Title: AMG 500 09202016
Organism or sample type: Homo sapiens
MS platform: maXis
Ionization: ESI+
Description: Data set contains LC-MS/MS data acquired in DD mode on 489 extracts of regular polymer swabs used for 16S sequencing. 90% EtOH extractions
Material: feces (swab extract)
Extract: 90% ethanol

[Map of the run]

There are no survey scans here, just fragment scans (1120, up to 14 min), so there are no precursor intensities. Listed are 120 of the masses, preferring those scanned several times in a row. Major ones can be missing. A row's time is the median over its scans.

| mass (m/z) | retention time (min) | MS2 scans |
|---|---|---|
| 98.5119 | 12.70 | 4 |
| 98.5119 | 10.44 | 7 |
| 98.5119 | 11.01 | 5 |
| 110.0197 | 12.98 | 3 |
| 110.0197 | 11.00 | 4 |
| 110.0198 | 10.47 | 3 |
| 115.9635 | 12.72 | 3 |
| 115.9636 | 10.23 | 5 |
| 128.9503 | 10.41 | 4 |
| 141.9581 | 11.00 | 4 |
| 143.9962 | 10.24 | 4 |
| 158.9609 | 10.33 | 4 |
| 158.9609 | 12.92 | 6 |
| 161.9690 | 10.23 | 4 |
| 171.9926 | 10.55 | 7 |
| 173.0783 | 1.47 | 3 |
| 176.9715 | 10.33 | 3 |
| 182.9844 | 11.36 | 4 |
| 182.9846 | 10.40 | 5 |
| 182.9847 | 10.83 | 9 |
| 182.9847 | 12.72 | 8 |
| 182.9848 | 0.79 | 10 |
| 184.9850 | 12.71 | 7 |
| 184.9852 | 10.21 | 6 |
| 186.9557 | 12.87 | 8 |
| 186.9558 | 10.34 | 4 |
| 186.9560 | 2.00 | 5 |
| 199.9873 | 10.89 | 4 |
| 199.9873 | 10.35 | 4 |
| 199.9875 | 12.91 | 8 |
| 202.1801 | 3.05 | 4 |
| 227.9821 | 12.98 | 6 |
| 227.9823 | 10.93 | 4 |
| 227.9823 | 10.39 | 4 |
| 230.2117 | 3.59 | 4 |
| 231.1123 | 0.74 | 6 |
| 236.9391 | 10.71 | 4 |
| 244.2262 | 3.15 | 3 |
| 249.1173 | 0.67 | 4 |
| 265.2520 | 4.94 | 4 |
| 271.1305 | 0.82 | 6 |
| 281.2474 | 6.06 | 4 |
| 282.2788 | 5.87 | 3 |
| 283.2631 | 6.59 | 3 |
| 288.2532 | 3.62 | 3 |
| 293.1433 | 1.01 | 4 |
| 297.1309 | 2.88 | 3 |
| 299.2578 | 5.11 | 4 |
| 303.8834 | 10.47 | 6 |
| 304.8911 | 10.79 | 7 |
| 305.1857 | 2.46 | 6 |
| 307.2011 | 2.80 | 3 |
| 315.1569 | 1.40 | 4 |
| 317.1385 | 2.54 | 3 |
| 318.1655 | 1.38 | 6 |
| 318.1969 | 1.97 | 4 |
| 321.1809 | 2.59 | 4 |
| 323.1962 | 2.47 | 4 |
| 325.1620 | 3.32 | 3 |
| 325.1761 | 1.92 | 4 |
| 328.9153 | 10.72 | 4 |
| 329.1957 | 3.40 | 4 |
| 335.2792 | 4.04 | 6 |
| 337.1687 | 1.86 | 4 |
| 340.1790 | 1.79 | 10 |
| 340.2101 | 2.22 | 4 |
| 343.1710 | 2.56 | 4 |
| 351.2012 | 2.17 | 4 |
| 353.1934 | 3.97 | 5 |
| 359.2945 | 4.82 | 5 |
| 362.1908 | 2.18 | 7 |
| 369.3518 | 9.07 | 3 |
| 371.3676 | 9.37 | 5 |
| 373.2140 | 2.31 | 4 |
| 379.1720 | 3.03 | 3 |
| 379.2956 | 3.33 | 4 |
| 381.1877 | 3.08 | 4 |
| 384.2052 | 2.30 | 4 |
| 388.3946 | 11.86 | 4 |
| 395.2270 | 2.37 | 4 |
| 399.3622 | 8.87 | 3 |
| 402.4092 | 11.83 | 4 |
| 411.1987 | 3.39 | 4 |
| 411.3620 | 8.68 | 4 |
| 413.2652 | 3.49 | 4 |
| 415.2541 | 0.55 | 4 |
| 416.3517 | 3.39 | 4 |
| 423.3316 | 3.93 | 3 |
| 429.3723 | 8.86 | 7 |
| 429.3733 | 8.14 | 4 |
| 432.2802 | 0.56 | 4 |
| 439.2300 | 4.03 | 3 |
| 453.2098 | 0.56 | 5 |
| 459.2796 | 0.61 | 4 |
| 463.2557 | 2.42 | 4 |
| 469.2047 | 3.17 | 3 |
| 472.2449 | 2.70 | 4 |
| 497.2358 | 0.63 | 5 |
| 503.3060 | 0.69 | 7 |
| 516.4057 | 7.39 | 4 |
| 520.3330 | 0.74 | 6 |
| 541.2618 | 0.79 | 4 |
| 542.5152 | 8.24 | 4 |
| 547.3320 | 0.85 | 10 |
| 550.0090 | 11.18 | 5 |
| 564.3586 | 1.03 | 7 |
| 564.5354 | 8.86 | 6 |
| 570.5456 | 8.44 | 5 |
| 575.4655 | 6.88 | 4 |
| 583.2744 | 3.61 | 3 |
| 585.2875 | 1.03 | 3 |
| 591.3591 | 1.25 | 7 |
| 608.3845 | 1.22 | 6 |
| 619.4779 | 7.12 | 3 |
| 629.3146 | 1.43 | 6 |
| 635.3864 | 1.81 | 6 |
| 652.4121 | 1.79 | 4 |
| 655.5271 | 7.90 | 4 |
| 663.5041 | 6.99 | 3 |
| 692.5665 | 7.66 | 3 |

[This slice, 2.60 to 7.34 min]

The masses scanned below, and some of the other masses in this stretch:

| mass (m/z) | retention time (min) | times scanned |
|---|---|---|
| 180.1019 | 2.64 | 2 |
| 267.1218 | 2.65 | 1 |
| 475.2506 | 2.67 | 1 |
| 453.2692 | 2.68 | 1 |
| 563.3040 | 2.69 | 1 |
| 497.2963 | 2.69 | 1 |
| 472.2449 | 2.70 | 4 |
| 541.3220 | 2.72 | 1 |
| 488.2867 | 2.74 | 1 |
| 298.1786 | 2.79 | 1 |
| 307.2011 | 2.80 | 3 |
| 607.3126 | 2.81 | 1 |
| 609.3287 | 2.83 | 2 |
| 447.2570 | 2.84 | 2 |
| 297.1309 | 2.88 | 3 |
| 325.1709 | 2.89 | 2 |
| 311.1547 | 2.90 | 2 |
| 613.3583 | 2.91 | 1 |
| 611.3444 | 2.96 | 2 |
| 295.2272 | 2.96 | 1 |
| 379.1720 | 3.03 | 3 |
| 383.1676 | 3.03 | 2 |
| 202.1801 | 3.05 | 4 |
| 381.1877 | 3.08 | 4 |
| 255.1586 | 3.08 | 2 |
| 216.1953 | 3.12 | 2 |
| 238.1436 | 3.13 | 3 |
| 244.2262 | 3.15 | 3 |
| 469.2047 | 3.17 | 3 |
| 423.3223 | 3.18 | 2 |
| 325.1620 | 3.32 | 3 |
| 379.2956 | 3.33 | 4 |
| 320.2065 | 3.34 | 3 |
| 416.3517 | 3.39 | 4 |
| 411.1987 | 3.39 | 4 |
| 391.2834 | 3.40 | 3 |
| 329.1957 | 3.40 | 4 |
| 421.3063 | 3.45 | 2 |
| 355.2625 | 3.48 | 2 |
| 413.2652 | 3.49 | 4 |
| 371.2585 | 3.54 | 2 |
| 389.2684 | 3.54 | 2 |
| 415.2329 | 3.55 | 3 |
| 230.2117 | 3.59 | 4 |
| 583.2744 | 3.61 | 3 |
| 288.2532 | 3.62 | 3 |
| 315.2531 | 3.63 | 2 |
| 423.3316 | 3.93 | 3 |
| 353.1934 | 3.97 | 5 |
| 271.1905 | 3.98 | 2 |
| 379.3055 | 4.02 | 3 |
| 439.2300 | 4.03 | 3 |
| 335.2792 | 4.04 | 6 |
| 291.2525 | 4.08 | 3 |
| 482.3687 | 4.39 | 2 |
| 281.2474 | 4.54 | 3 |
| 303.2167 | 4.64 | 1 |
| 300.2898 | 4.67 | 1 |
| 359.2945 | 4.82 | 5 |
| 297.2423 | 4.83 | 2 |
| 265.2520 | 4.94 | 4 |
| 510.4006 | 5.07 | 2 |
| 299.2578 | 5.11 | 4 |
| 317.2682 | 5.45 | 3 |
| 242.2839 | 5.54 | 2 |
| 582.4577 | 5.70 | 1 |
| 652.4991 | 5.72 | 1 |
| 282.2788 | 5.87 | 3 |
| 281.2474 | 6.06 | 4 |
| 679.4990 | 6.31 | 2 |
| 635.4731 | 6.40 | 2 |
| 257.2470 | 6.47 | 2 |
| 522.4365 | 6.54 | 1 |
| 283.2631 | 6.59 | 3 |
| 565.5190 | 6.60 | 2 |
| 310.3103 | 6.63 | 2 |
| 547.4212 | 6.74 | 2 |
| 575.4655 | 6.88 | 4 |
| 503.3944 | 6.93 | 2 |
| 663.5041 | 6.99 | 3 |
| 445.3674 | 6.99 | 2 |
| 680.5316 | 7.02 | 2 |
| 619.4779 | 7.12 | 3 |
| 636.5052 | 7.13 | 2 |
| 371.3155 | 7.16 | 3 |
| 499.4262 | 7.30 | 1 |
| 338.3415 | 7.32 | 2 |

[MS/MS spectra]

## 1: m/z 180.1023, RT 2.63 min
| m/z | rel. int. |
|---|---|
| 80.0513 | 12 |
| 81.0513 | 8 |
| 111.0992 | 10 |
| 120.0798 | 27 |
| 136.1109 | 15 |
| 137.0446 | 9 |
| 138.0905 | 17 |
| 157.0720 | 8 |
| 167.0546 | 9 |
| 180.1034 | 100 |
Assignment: Losses from the precursor: C2H2O to 138.0905, C2H4O2 to 120.0798. By mass alone: 136.1109 C9H14N+, 120.0798 C8H10N+. Candidate ion formulas, none certain: C10H14NO2+, score 0.43. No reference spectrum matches.

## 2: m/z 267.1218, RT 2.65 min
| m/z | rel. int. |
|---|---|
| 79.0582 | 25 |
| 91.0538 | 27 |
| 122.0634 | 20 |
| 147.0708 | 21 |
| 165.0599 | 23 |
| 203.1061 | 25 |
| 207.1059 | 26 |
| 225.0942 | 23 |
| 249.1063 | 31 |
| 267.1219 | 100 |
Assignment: Tentative composition C14H19O5+. Some main peaks are unassigned, so the spectrum may be mixed.

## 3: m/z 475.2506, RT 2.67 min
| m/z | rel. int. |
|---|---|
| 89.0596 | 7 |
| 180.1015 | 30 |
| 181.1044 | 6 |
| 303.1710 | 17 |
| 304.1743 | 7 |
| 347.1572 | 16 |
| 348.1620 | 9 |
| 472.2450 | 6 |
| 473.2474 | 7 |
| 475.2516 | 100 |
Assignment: Tentative composition C21H40NaO10+. Another ion of the same compound would help confirm this.

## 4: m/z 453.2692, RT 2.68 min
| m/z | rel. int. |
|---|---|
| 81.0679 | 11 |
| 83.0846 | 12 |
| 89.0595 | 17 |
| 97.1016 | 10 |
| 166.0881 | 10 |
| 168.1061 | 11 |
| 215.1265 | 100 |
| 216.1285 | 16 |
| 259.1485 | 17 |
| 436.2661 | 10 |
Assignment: Likely formula C21H40O10 ([M+H]+, ion C21H41O10+). This scan alone may not settle the call. Confidence 0.79.
Peaks: 83.0846 C6H11+; 89.0595 C4H9O2+; 97.1016 C7H13+; 215.1265 C11H19O4+
Chance of each structure for C21H40O10 [M+H]+: O=C(O)CCCCCCCC(=O)OCCOCCOCCOCCOCCOCCO (in silico): 0.15; none of these: 0.85

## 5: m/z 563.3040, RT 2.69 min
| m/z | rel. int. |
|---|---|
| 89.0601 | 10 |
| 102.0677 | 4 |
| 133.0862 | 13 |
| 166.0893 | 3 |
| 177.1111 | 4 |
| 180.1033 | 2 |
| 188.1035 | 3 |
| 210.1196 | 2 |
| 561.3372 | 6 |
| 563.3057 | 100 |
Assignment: Likely formula C25H48O12 ([M+Na]+, ion C25H48NaO12+). Another ion of the same compound would help confirm this. Confidence 0.86.
Peaks: 89.0601 C4H9O2+; 133.0862 C6H13O3+; 177.1111 C8H17O4+; 563.3057 C25H48NaO12+ precursor

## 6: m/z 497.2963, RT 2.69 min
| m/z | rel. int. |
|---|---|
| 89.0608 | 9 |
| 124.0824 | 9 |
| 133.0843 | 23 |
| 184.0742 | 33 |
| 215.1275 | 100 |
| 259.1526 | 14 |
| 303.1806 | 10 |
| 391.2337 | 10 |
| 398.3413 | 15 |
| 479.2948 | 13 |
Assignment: No confident formula. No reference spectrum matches.

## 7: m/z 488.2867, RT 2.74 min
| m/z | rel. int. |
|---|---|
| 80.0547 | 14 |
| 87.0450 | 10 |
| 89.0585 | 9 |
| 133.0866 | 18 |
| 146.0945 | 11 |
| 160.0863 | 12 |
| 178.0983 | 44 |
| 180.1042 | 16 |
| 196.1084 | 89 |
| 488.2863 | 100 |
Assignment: By mass alone: 160.0863 C9H10N3+. No confident formula. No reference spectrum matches.

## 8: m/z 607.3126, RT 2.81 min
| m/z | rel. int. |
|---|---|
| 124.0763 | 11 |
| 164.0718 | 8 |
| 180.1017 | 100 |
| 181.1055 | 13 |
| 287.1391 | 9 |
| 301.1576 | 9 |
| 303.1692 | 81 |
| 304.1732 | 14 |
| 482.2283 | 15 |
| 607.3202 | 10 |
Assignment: Likely formula C33H42N4O7 ([M+H]+, ion C33H43N4O7+). Confidence 0.86. Class: Tetrapyrroles and derivatives.
Peaks: 180.1017 C10H14NO2+; 287.1391 C16H19N2O3+; 301.1576 C22H21O+; 303.1692 C17H23N2O3+; 482.2283 C26H32N3O6+

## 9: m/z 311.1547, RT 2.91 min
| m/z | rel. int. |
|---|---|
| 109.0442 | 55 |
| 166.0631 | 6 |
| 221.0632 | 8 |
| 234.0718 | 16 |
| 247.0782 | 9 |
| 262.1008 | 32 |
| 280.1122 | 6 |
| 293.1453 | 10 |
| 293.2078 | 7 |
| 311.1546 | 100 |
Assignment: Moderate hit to N-desmethyl-citalopram, CNCCCC1(c2ccc(F)cc2)OCc2cc(C#N)ccc21; C19H19FN2O as [M+H]+. The formula is firmer than the structure.
Peaks: 109.0442 C7H6F+; 221.0632 C15H8FN+•; 234.0718 C16H9FN+; 247.0782 C17H10FN+•; 262.1008 C18H13FN+; 293.1453 C19H18FN2+ (H2O lost); 311.1546 C19H20FN2O+ precursor

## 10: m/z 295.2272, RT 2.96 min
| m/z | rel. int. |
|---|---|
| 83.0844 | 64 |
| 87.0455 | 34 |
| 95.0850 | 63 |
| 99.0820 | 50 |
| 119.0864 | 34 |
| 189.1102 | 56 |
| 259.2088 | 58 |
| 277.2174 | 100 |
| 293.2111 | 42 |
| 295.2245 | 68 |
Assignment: The ion is C18H31O3+.

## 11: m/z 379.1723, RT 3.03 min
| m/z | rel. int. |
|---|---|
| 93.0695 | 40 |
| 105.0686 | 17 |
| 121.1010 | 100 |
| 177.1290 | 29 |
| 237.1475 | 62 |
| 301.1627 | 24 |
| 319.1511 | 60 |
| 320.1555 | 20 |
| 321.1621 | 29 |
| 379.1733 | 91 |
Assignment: Likely formula C18H28O7 ([M+Na]+, ion C18H28NaO7+). Confidence 0.95. Class: Carboxylic acids and derivatives.
Peaks: 93.0695 C7H9+; 121.1010 C9H13+; 237.1475 C14H21O3+; 319.1511 C16H24NaO5+ (C2H4O2 lost); 379.1733 C18H28NaO7+ precursor

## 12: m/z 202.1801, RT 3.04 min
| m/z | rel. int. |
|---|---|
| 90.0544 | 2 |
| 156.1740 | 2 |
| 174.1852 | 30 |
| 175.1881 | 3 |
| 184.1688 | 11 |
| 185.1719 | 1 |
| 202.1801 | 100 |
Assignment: Likely formula C11H23NO2 ([M+H]+, ion C11H24NO2+). Confidence 0.97.
Peaks: 90.0544 C3H8NO2+; 156.1740 C10H22N+ (CH2O2 lost); 174.1852 C10H24NO+ (CO lost); 184.1688 C11H22NO+ (H2O lost); 202.1801 C11H24NO2+ precursor
Chance of each structure for C11H23NO2 [M+H]+: CCCCCCCCN(C=O)CCO (in silico): 0.18; none of these: 0.82

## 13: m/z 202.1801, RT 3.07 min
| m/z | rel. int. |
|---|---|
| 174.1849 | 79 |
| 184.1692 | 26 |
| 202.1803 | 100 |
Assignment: Likely formula C11H23NO2 ([M+H]+, ion C11H24NO2+). Confidence 0.97.
Peaks: 174.1849 C10H24NO+ (CO lost); 184.1692 C11H22NO+ (H2O lost); 202.1803 C11H24NO2+ precursor
Chance of each structure for C11H23NO2 [M+H]+: CCCCCCCCN(C=O)CCO (in silico): 0.18; none of these: 0.82

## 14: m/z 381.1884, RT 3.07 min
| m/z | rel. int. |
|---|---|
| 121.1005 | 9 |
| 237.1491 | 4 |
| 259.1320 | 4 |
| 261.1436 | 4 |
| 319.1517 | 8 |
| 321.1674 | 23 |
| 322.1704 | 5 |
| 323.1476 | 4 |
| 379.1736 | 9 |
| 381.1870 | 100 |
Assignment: Likely formula C18H30O7 ([M+Na]+, ion C18H30NaO7+). Confidence 0.95.
Peaks: 121.1005 C9H13+; 237.1491 C14H21O3+; 259.1320 C16H19O3+; 321.1674 C16H26NaO5+ (C2H4O2 lost); 381.1870 C18H30NaO7+ precursor
Chance of each structure for C18H30O7 [M+Na]+: 2-[6-(2,4-diacetyloxybutyl)-3-methyloxan-2-yl]ethyl acetate, CC(=O)OCCC(CC1CCC(C)C(CCOC(C)=O)O1)OC(C)=O: 0.15; none of these: 0.85

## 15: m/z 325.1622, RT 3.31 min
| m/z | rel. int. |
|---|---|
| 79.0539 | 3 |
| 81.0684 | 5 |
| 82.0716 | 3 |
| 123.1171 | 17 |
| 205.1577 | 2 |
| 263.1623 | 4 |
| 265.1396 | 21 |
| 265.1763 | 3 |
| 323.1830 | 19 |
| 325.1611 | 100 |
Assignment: Likely formula C15H26O6 ([M+Na]+, ion C15H26NaO6+). Confidence 0.94.
Peaks: 79.0539 C6H7+; 123.1171 C9H15+; 205.1577 C14H21O+; 263.1623 C14H24NaO3+ (CH2O3 lost); 265.1396 C13H22NaO4+ (C2H4O2 lost); 325.1611 C15H26NaO6+ precursor
Chance of each structure for C15H26O6 [M+Na]+: 2,2-bis(acetyloxymethyl)heptyl acetate, CCCCCC(COC(C)=O)(COC(C)=O)COC(C)=O: 0.08; (3,6-diacetyloxy-2,4-dimethylheptyl) acetate, CC(=O)OCC(C)C(OC(C)=O)C(C)CC(C)OC(C)=O: 0.08; none of these: 0.84

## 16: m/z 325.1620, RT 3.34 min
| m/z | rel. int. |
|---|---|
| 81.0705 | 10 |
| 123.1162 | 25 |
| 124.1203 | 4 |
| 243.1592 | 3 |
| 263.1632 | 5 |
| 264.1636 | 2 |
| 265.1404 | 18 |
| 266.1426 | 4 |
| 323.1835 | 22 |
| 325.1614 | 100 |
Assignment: Likely formula C15H26O6 ([M+Na]+, ion C15H26NaO6+). Confidence 0.99.
Peaks: 81.0705 C6H9+; 123.1162 C9H15+; 243.1592 C13H23O4+ (C2H3NaO2 lost); 265.1404 C13H22NaO4+ (C2H4O2 lost); 325.1614 C15H26NaO6+ precursor
Chance of each structure for C15H26O6 [M+Na]+: 2,2-bis(acetyloxymethyl)heptyl acetate, CCCCCC(COC(C)=O)(COC(C)=O)COC(C)=O: 0.08; (3,6-diacetyloxy-2,4-dimethylheptyl) acetate, CC(=O)OCC(C)C(OC(C)=O)C(C)CC(C)OC(C)=O: 0.08; none of these: 0.84

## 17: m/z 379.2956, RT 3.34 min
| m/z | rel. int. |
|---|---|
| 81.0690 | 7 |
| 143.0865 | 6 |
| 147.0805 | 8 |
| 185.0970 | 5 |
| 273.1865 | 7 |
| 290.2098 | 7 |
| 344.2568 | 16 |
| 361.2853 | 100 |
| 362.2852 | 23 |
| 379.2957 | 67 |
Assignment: Likely formula C22H38N2O3 ([M+H]+, ion C22H39N2O3+). Confidence 0.78.
Peaks: 81.0690 C6H9+; 147.0805 C10H11O+; 290.2098 C18H28NO2+ (C4H11NO lost); 344.2568 C22H34NO2+ (H2O + NH3 lost); 361.2853 C22H37N2O2+ (H2O lost); 379.2957 C22H39N2O3+ precursor

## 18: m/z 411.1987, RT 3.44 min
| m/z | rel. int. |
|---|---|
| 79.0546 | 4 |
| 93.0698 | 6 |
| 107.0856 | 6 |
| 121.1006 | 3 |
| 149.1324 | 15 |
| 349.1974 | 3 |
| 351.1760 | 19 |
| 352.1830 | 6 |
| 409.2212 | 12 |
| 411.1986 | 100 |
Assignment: Likely formula C19H32O8 ([M+Na]+, ion C19H32NaO8+). Confidence 0.95. Class: Carboxylic acids and derivatives.
Peaks: 79.0546 C6H7+; 93.0698 C7H9+; 107.0856 C8H11+; 121.1006 C9H13+; 149.1324 C11H17+; 349.1974 C18H30NaO5+ (CH2O3 lost); 351.1760 C17H28NaO6+ (C2H4O2 lost); 411.1986 C19H32NaO8+ precursor

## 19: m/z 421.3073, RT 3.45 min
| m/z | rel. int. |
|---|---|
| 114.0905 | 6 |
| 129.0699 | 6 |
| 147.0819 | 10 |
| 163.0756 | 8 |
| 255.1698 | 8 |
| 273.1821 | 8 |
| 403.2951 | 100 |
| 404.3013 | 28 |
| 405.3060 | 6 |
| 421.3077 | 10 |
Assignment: The ion is C27H42NaO2+. Another ion of the same compound would help confirm this. Confidence 0.96.
Peaks: 129.0699 C10H9+; 163.0756 C10H11O2+; 255.1698 C16H24NaO+; 273.1821 C16H26NaO2+; 403.2951 C27H40NaO+ (H2O lost); 421.3077 C27H42NaO2+ precursor

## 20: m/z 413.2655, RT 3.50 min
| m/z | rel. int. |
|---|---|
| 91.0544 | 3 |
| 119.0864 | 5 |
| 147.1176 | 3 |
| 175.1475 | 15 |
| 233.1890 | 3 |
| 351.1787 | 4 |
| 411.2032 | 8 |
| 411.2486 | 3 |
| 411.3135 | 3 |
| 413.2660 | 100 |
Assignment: The ion is C24H38NaO4+. Confidence 0.96. Class: Steroids and steroid derivatives. Another ion of the same compound would help confirm this.
Peaks: 91.0544 C7H7+; 175.1475 C13H19+; 233.1890 C16H25O+; 413.2660 C24H38NaO4+ precursor

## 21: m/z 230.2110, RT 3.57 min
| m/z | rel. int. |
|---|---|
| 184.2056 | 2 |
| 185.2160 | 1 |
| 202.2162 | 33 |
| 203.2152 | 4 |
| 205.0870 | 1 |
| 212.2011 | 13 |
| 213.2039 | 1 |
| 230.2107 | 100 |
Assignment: Likely formula C13H27NO2 ([M+H]+, ion C13H28NO2+). Confidence 0.97.
Peaks: 184.2056 C12H26N+ (CH2O2 lost); 202.2162 C12H28NO+ (CO lost); 212.2011 C13H26NO+ (H2O lost); 230.2107 C13H28NO2+ precursor

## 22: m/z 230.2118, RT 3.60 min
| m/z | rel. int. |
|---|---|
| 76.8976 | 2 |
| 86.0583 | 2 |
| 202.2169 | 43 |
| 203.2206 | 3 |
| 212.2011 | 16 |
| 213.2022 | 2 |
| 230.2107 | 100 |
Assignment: Likely formula C13H27NO2 ([M+H]+, ion C13H28NO2+). Confidence 0.97.
Peaks: 202.2169 C12H28NO+ (CO lost); 212.2011 C13H26NO+ (H2O lost); 230.2107 C13H28NO2+ precursor

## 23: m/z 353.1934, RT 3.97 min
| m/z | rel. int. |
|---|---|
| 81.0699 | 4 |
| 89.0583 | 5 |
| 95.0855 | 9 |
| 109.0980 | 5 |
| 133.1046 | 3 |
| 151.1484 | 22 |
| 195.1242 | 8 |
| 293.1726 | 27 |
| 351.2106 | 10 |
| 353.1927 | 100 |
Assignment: Likely formula C17H30O6 ([M+Na]+, ion C17H30NaO6+). Confidence 0.95.
Peaks: 81.0699 C6H9+; 95.0855 C7H11+; 151.1484 C11H19+; 293.1726 C15H26NaO4+ (C2H4O2 lost); 353.1927 C17H30NaO6+ precursor
Chance of each structure for C17H30O6 [M+Na]+: CCCCCCCCC(OC(C)=O)C(COC(C)=O)OC(C)=O (in silico): 0.05; 2,2-bis(acetyloxymethyl)nonyl acetate, CCCCCCCC(COC(C)=O)(COC(C)=O)COC(C)=O: 0.05; none of these: 0.90

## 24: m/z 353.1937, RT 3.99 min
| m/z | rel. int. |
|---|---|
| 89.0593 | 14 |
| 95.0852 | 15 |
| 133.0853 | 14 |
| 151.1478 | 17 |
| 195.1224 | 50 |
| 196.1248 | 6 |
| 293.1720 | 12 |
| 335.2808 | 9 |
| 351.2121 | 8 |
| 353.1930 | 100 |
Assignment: Likely formula C17H30O6 ([M+Na]+, ion C17H30NaO6+). Confidence 0.95.
Peaks: 89.0593 C4H9O2+; 95.0852 C7H11+; 133.0853 C6H13O3+; 151.1478 C11H19+; 195.1224 C8H19O5+; 293.1720 C15H26NaO4+ (C2H4O2 lost); 353.1930 C17H30NaO6+ precursor
Chance of each structure for C17H30O6 [M+Na]+: CCCCCCCCC(OC(C)=O)C(COC(C)=O)OC(C)=O (in silico): 0.05; 2,2-bis(acetyloxymethyl)nonyl acetate, CCCCCCCC(COC(C)=O)(COC(C)=O)COC(C)=O: 0.05; none of these: 0.90

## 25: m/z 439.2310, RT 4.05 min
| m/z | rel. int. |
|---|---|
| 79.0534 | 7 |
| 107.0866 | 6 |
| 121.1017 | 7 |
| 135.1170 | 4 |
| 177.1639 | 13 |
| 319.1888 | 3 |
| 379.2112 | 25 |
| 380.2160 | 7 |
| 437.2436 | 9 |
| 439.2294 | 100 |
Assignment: Likely formula C21H36O8 ([M+Na]+, ion C21H36NaO8+). Confidence 0.94. Class: Carboxylic acids and derivatives.
Peaks: 79.0534 C6H7+; 121.1017 C9H13+; 135.1170 C10H15+; 177.1639 C13H21+; 379.2112 C21H31O6+; 439.2294 C21H36NaO8+ precursor

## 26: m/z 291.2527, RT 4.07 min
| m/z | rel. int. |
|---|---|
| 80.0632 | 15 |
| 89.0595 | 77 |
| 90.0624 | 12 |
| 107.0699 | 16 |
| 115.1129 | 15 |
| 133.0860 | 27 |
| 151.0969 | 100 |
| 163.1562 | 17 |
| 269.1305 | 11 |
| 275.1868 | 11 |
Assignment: Likely formula C16H34O4 ([M+H]+, ion C16H35O4+). Confidence 0.94. Class: Organooxygen compounds.
Peaks: 107.0699 C4H11O3+; 151.0969 C6H15O4+
Chance of each structure for C16H34O4 [M+H]+: 2-[2-(2-decoxyethoxy)ethoxy]ethanol, CCCCCCCCCCOCCOCCOCCO: 0.29; none of these: 0.71

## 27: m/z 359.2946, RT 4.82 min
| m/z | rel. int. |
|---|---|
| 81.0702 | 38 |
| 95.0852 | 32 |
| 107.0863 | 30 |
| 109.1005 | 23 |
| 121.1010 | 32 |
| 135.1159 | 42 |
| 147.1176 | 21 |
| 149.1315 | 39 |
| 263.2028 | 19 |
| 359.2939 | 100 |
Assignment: The ion is C24H39O2+. Confidence 1.00. Class: Steroids and steroid derivatives.
Peaks: 81.0702 C6H9+; 95.0852 C7H11+; 109.1005 C8H13+; 121.1010 C9H13+; 135.1159 C10H15+; 149.1315 C11H17+; 359.2939 C24H39O2+ precursor

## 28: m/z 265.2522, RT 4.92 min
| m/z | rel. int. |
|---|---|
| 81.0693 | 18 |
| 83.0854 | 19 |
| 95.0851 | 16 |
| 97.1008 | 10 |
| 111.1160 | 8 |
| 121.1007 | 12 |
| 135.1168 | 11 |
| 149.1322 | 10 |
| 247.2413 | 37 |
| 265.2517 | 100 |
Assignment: The ion is C18H33O+. Confidence 1.00. Class: Fatty Acyls.
Peaks: 81.0693 C6H9+; 83.0854 C6H11+; 95.0851 C7H11+; 97.1008 C7H13+; 111.1160 C8H15+; 121.1007 C9H13+; 135.1168 C10H15+; 149.1322 C11H17+; 247.2413 C18H31+ (H2O lost); 265.2517 C18H33O+ precursor

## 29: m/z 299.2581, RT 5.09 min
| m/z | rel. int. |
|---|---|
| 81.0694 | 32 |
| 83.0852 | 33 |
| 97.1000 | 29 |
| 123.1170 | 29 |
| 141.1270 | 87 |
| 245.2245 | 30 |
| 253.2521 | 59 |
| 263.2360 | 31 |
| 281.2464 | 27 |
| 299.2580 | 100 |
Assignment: The ion is C18H35O3+. Confidence 1.00. Class: Fatty Acyls.
Peaks: 81.0694 C6H9+; 83.0852 C6H11+; 97.1000 C7H13+; 123.1170 C9H15+; 141.1270 C9H17O+; 245.2245 C18H29+ (3 H2O lost); 253.2521 C17H33O+ (CH2O2 lost); 263.2360 C18H31O+ (2 H2O lost); 281.2464 C18H33O2+ (H2O lost); 299.2580 C18H35O3+ precursor

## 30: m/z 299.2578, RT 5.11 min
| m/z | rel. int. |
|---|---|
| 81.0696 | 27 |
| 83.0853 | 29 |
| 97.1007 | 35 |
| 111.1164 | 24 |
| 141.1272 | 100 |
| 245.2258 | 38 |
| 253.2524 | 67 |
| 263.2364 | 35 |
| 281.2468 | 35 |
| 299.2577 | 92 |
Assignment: The ion is C18H35O3+. Confidence 1.00. Class: Fatty Acyls.
Peaks: 81.0696 C6H9+; 83.0853 C6H11+; 97.1007 C7H13+; 111.1164 C8H15+; 141.1272 C9H17O+; 245.2258 C18H29+ (3 H2O lost); 253.2524 C17H33O+ (CH2O2 lost); 263.2364 C18H31O+ (2 H2O lost); 281.2468 C18H33O2+ (H2O lost); 299.2577 C18H35O3+ precursor

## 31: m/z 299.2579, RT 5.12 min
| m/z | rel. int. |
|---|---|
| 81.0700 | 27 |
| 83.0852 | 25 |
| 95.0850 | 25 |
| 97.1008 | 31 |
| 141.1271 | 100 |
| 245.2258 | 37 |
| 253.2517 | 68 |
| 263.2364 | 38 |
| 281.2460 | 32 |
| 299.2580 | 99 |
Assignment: The ion is C18H35O3+. Confidence 1.00. Class: Fatty Acyls.
Peaks: 81.0700 C6H9+; 83.0852 C6H11+; 95.0850 C7H11+; 97.1008 C7H13+; 141.1271 C9H17O+; 245.2258 C18H29+ (3 H2O lost); 253.2517 C17H33O+ (CH2O2 lost); 263.2364 C18H31O+ (2 H2O lost); 281.2460 C18H33O2+ (H2O lost); 299.2580 C18H35O3+ precursor

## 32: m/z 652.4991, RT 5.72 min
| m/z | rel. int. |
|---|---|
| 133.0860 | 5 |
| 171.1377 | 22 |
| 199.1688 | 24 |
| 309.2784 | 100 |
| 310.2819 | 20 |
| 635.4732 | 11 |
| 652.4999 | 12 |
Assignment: Tentative composition C34H70NO10+. The call may need more than this one scan. Confidence 0.57.
Peaks: 171.1377 C10H19O2+; 199.1688 C12H23O2+; 309.2784 C20H37O2+; 635.4732 C34H67O10+ (NH3 lost); 652.4999 C34H70NO10+ precursor
Chance of each structure for C34H66O10 [M+NH4]+: CCCCCCCCC=CCCCCCCCC(=O)OCCOCCOCCOCCOCCOCCOCCOCCO: 0.31; none of these: 0.69

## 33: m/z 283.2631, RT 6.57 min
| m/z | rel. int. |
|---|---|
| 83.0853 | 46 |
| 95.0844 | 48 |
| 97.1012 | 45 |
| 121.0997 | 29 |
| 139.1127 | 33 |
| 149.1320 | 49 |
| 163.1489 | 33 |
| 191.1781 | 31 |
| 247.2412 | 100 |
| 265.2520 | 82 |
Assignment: The ion is C18H35O2+. Confidence 1.00.
Peaks: 83.0853 C6H11+; 95.0844 C7H11+; 97.1012 C7H13+; 149.1320 C11H17+; 247.2412 C18H31+ (2 H2O lost); 265.2520 C18H33O+ (H2O lost)

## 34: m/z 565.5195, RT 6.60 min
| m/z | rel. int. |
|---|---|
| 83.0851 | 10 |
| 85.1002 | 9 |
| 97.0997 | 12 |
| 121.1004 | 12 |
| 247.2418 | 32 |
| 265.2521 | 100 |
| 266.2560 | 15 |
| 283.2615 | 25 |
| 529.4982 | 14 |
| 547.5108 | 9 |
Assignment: The ion is C36H69O4+. Confidence 1.00. Class: Fatty Acyls.
Peaks: 83.0851 C6H11+; 85.1002 C6H13+; 121.1004 C9H13+; 247.2418 C18H31+; 265.2521 C18H33O+; 283.2615 C18H35O2+; 529.4982 C36H65O2+ (2 H2O lost)

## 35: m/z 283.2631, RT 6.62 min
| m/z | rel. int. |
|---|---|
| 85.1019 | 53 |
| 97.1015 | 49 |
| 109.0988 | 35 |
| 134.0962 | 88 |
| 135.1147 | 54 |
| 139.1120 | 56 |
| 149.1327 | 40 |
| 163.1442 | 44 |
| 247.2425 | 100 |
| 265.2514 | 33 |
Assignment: The ion is C18H35O2+. Confidence 1.00.
Peaks: 97.1015 C7H13+; 139.1120 C9H15O+; 149.1327 C11H17+; 247.2425 C18H31+ (2 H2O lost); 265.2514 C18H33O+ (H2O lost)

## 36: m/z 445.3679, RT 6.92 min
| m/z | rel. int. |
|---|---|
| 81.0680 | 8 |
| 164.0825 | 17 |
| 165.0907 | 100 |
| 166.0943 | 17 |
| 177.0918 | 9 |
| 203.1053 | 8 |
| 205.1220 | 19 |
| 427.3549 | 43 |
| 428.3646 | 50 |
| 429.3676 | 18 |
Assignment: The ion is C29H49O3+. Confidence 1.00. Class: Prenol lipids.
Peaks: 164.0825 C10H12O2+•; 165.0907 C10H13O2+; 203.1053 C13H15O2+; 205.1220 C13H17O2+; 427.3549 C29H47O2+ (H2O lost); 428.3646 C29H48O2+•

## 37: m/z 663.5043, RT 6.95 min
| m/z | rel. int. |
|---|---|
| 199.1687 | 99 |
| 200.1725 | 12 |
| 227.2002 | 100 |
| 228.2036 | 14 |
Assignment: The ion is C36H71O10+. Another ion of the same compound would help confirm this. Confidence 0.91.
Peaks: 199.1687 C12H23O2+; 227.2002 C14H27O2+

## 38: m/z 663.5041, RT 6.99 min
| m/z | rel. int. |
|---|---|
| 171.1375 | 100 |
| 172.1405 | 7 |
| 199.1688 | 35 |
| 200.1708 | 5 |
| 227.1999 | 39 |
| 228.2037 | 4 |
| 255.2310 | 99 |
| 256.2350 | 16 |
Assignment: The ion is C36H71O10+. Another ion of the same compound would help confirm this. Confidence 0.96.
Peaks: 171.1375 C10H19O2+; 199.1688 C12H23O2+; 227.1999 C14H27O2+; 255.2310 C16H31O2+

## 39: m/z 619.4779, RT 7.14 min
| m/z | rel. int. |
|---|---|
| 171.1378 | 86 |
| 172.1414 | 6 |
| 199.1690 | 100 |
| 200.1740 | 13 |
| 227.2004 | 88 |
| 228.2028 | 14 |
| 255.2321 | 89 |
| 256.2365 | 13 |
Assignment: The ion is C34H67O9+. Another ion of the same compound would help confirm this. Confidence 0.96.
Peaks: 171.1378 C10H19O2+; 199.1690 C12H23O2+; 227.2004 C14H27O2+; 255.2321 C16H31O2+

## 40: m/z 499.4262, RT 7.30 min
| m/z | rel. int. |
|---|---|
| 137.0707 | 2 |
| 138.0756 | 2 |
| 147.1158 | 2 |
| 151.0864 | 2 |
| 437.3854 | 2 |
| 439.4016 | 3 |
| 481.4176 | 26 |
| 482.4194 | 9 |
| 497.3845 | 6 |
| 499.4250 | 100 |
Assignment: By mass alone: 151.0864 C8H11N2O+, 147.1158 C11H15+, 137.0707 C7H9N2O+. No confident formula. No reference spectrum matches.

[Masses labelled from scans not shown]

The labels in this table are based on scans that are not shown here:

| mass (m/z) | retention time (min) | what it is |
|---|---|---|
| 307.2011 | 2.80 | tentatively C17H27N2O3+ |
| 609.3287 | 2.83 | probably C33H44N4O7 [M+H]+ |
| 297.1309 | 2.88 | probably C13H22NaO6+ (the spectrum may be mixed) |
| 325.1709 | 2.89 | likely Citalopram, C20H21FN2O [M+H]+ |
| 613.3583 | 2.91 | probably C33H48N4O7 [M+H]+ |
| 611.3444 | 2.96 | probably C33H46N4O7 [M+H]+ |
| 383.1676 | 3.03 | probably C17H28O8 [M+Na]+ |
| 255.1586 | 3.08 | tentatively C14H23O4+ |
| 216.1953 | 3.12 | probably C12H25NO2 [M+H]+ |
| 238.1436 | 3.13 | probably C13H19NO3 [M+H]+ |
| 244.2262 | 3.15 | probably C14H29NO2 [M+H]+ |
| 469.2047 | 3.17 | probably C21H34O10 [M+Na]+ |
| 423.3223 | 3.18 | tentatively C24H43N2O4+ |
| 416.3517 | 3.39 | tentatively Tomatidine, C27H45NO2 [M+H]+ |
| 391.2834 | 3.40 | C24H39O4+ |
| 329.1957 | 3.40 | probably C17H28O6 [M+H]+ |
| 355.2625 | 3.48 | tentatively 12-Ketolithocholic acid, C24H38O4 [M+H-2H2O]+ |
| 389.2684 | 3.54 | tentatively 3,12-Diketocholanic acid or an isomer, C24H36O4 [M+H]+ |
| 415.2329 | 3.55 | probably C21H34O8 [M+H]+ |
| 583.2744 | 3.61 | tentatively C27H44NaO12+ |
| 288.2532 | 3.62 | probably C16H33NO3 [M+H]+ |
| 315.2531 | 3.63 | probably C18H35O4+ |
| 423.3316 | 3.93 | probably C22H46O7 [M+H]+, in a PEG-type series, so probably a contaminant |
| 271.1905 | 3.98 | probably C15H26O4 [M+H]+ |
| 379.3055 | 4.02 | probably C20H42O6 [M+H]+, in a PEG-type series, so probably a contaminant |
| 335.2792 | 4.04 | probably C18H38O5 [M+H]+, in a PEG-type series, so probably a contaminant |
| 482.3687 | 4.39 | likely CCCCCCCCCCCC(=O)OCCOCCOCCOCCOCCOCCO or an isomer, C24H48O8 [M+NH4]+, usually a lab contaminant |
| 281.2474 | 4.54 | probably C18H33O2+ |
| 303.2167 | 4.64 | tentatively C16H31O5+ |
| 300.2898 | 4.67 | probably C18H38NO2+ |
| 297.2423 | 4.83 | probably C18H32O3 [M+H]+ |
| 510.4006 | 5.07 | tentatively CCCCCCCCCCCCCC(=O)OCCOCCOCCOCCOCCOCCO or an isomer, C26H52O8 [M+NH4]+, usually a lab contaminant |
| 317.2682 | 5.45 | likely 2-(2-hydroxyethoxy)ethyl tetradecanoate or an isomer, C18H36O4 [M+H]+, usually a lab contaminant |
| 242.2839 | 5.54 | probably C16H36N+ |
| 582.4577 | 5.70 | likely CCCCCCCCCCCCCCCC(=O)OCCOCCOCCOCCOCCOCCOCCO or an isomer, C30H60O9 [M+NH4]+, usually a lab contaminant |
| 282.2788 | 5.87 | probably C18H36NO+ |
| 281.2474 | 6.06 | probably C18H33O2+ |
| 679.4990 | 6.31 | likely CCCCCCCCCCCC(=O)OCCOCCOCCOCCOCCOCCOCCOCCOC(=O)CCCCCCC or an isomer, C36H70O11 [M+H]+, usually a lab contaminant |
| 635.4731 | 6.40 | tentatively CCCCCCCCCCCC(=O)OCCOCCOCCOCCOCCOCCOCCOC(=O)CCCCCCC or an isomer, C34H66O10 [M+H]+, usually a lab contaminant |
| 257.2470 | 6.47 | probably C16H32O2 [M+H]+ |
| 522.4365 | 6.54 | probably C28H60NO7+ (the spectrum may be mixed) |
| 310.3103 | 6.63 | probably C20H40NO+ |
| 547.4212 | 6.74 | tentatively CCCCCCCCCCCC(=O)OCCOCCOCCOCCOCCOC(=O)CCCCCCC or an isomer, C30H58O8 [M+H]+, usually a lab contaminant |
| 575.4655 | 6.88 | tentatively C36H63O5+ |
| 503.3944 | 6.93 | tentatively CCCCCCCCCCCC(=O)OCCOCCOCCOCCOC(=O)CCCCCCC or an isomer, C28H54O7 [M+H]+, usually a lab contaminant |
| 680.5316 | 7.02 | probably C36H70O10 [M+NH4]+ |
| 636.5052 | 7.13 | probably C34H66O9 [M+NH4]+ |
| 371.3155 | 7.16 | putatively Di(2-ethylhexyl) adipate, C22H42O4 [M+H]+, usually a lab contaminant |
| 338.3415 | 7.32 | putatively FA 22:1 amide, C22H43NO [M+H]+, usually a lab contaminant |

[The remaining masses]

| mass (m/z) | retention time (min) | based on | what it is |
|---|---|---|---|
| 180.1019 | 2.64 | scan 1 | unknown |
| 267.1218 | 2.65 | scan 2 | tentatively C14H19O5+ (the spectrum may be mixed) |
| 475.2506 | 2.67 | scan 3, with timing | probably [M+Na]+ of the molecule that gives 453.2692 (C21H40O10) |
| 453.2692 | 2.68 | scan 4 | probably C21H40O10 [M+H]+ |
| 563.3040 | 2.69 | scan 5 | probably C25H48O12 [M+Na]+ |
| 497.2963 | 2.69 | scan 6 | unknown |
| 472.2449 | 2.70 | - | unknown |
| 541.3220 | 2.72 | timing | probably [M+H]+ of the molecule that gives 563.3040 (C25H48O12) |
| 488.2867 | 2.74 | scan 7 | unknown |
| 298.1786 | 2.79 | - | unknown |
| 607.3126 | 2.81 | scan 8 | probably C33H42N4O7 [M+H]+ |
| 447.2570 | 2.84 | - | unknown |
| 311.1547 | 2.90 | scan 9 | tentatively N-desmethyl-citalopram or an isomer, C19H19FN2O [M+H]+ |
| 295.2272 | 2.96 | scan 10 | probably C18H31O3+ |
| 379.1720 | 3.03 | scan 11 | probably C18H28O7 [M+Na]+ |
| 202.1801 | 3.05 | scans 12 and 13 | probably C11H23NO2 [M+H]+ |
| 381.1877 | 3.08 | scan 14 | probably C18H30O7 [M+Na]+ |
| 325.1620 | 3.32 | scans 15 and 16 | probably C15H26O6 [M+Na]+ |
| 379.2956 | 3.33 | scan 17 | probably C22H38N2O3 [M+H]+ |
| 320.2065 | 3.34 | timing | probably [M+NH4]+ of the molecule that gives 325.1620 (C15H26O6) |
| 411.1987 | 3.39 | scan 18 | probably C19H32O8 [M+Na]+ |
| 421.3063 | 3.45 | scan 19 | probably C27H42NaO2+ |
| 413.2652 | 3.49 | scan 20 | probably C24H38NaO4+ |
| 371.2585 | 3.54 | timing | probably [M+H-H2O]+ of the molecule that gives 389.2684 (tentatively 3,12-Diketocholanic acid or an isomer) |
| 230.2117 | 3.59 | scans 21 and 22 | probably C13H27NO2 [M+H]+ |
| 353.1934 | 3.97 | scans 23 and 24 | probably C17H30O6 [M+Na]+ |
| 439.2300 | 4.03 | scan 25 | probably C21H36O8 [M+Na]+ |
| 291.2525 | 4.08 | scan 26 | probably C16H34O4 [M+H]+, in a PEG-type series, so probably a contaminant |
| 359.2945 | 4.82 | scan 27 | C24H39O2+ |
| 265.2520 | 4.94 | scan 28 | C18H33O+ |
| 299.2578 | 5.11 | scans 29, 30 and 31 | C18H35O3+ |
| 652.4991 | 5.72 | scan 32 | tentatively C34H70NO10+ |
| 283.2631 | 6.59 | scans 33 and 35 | C18H35O2+ |
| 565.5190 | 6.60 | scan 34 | C36H69O4+ |
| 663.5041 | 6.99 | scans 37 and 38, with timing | probably [M+H]+ of the molecule that gives 680.5316 (C36H70O10) |
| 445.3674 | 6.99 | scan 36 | C29H49O3+ |
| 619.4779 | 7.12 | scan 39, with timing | probably [M+H]+ of the molecule that gives 636.5052 (C34H66O9) |
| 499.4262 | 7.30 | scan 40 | unknown |

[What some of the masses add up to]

- At 2.68 min, 2 masses probably come from one molecule, C21H40O10: 453.2692 [M+H]+ and 475.2506 [M+Na]+.
- At 2.69 min, 2 masses probably come from one molecule, C25H48O12: 563.3040 [M+Na]+ and 541.3220 [M+H]+.
- At 3.32 min, 2 masses probably come from one molecule, C15H26O6: 325.1620 [M+Na]+ and 320.2065 [M+NH4]+.
- At 3.54 min, 2 masses probably come from one molecule, tentatively 3,12-Diketocholanic acid or an isomer (C24H36O4): 389.2684 [M+H]+ and 371.2585 [M+H-H2O]+.
- At 7.02 min, 2 masses probably come from one molecule, C36H70O10: 680.5316 [M+NH4]+ and 663.5041 [M+H]+.
- At 7.13 min, 2 masses probably come from one molecule, C34H66O9: 636.5052 [M+NH4]+ and 619.4779 [M+H]+.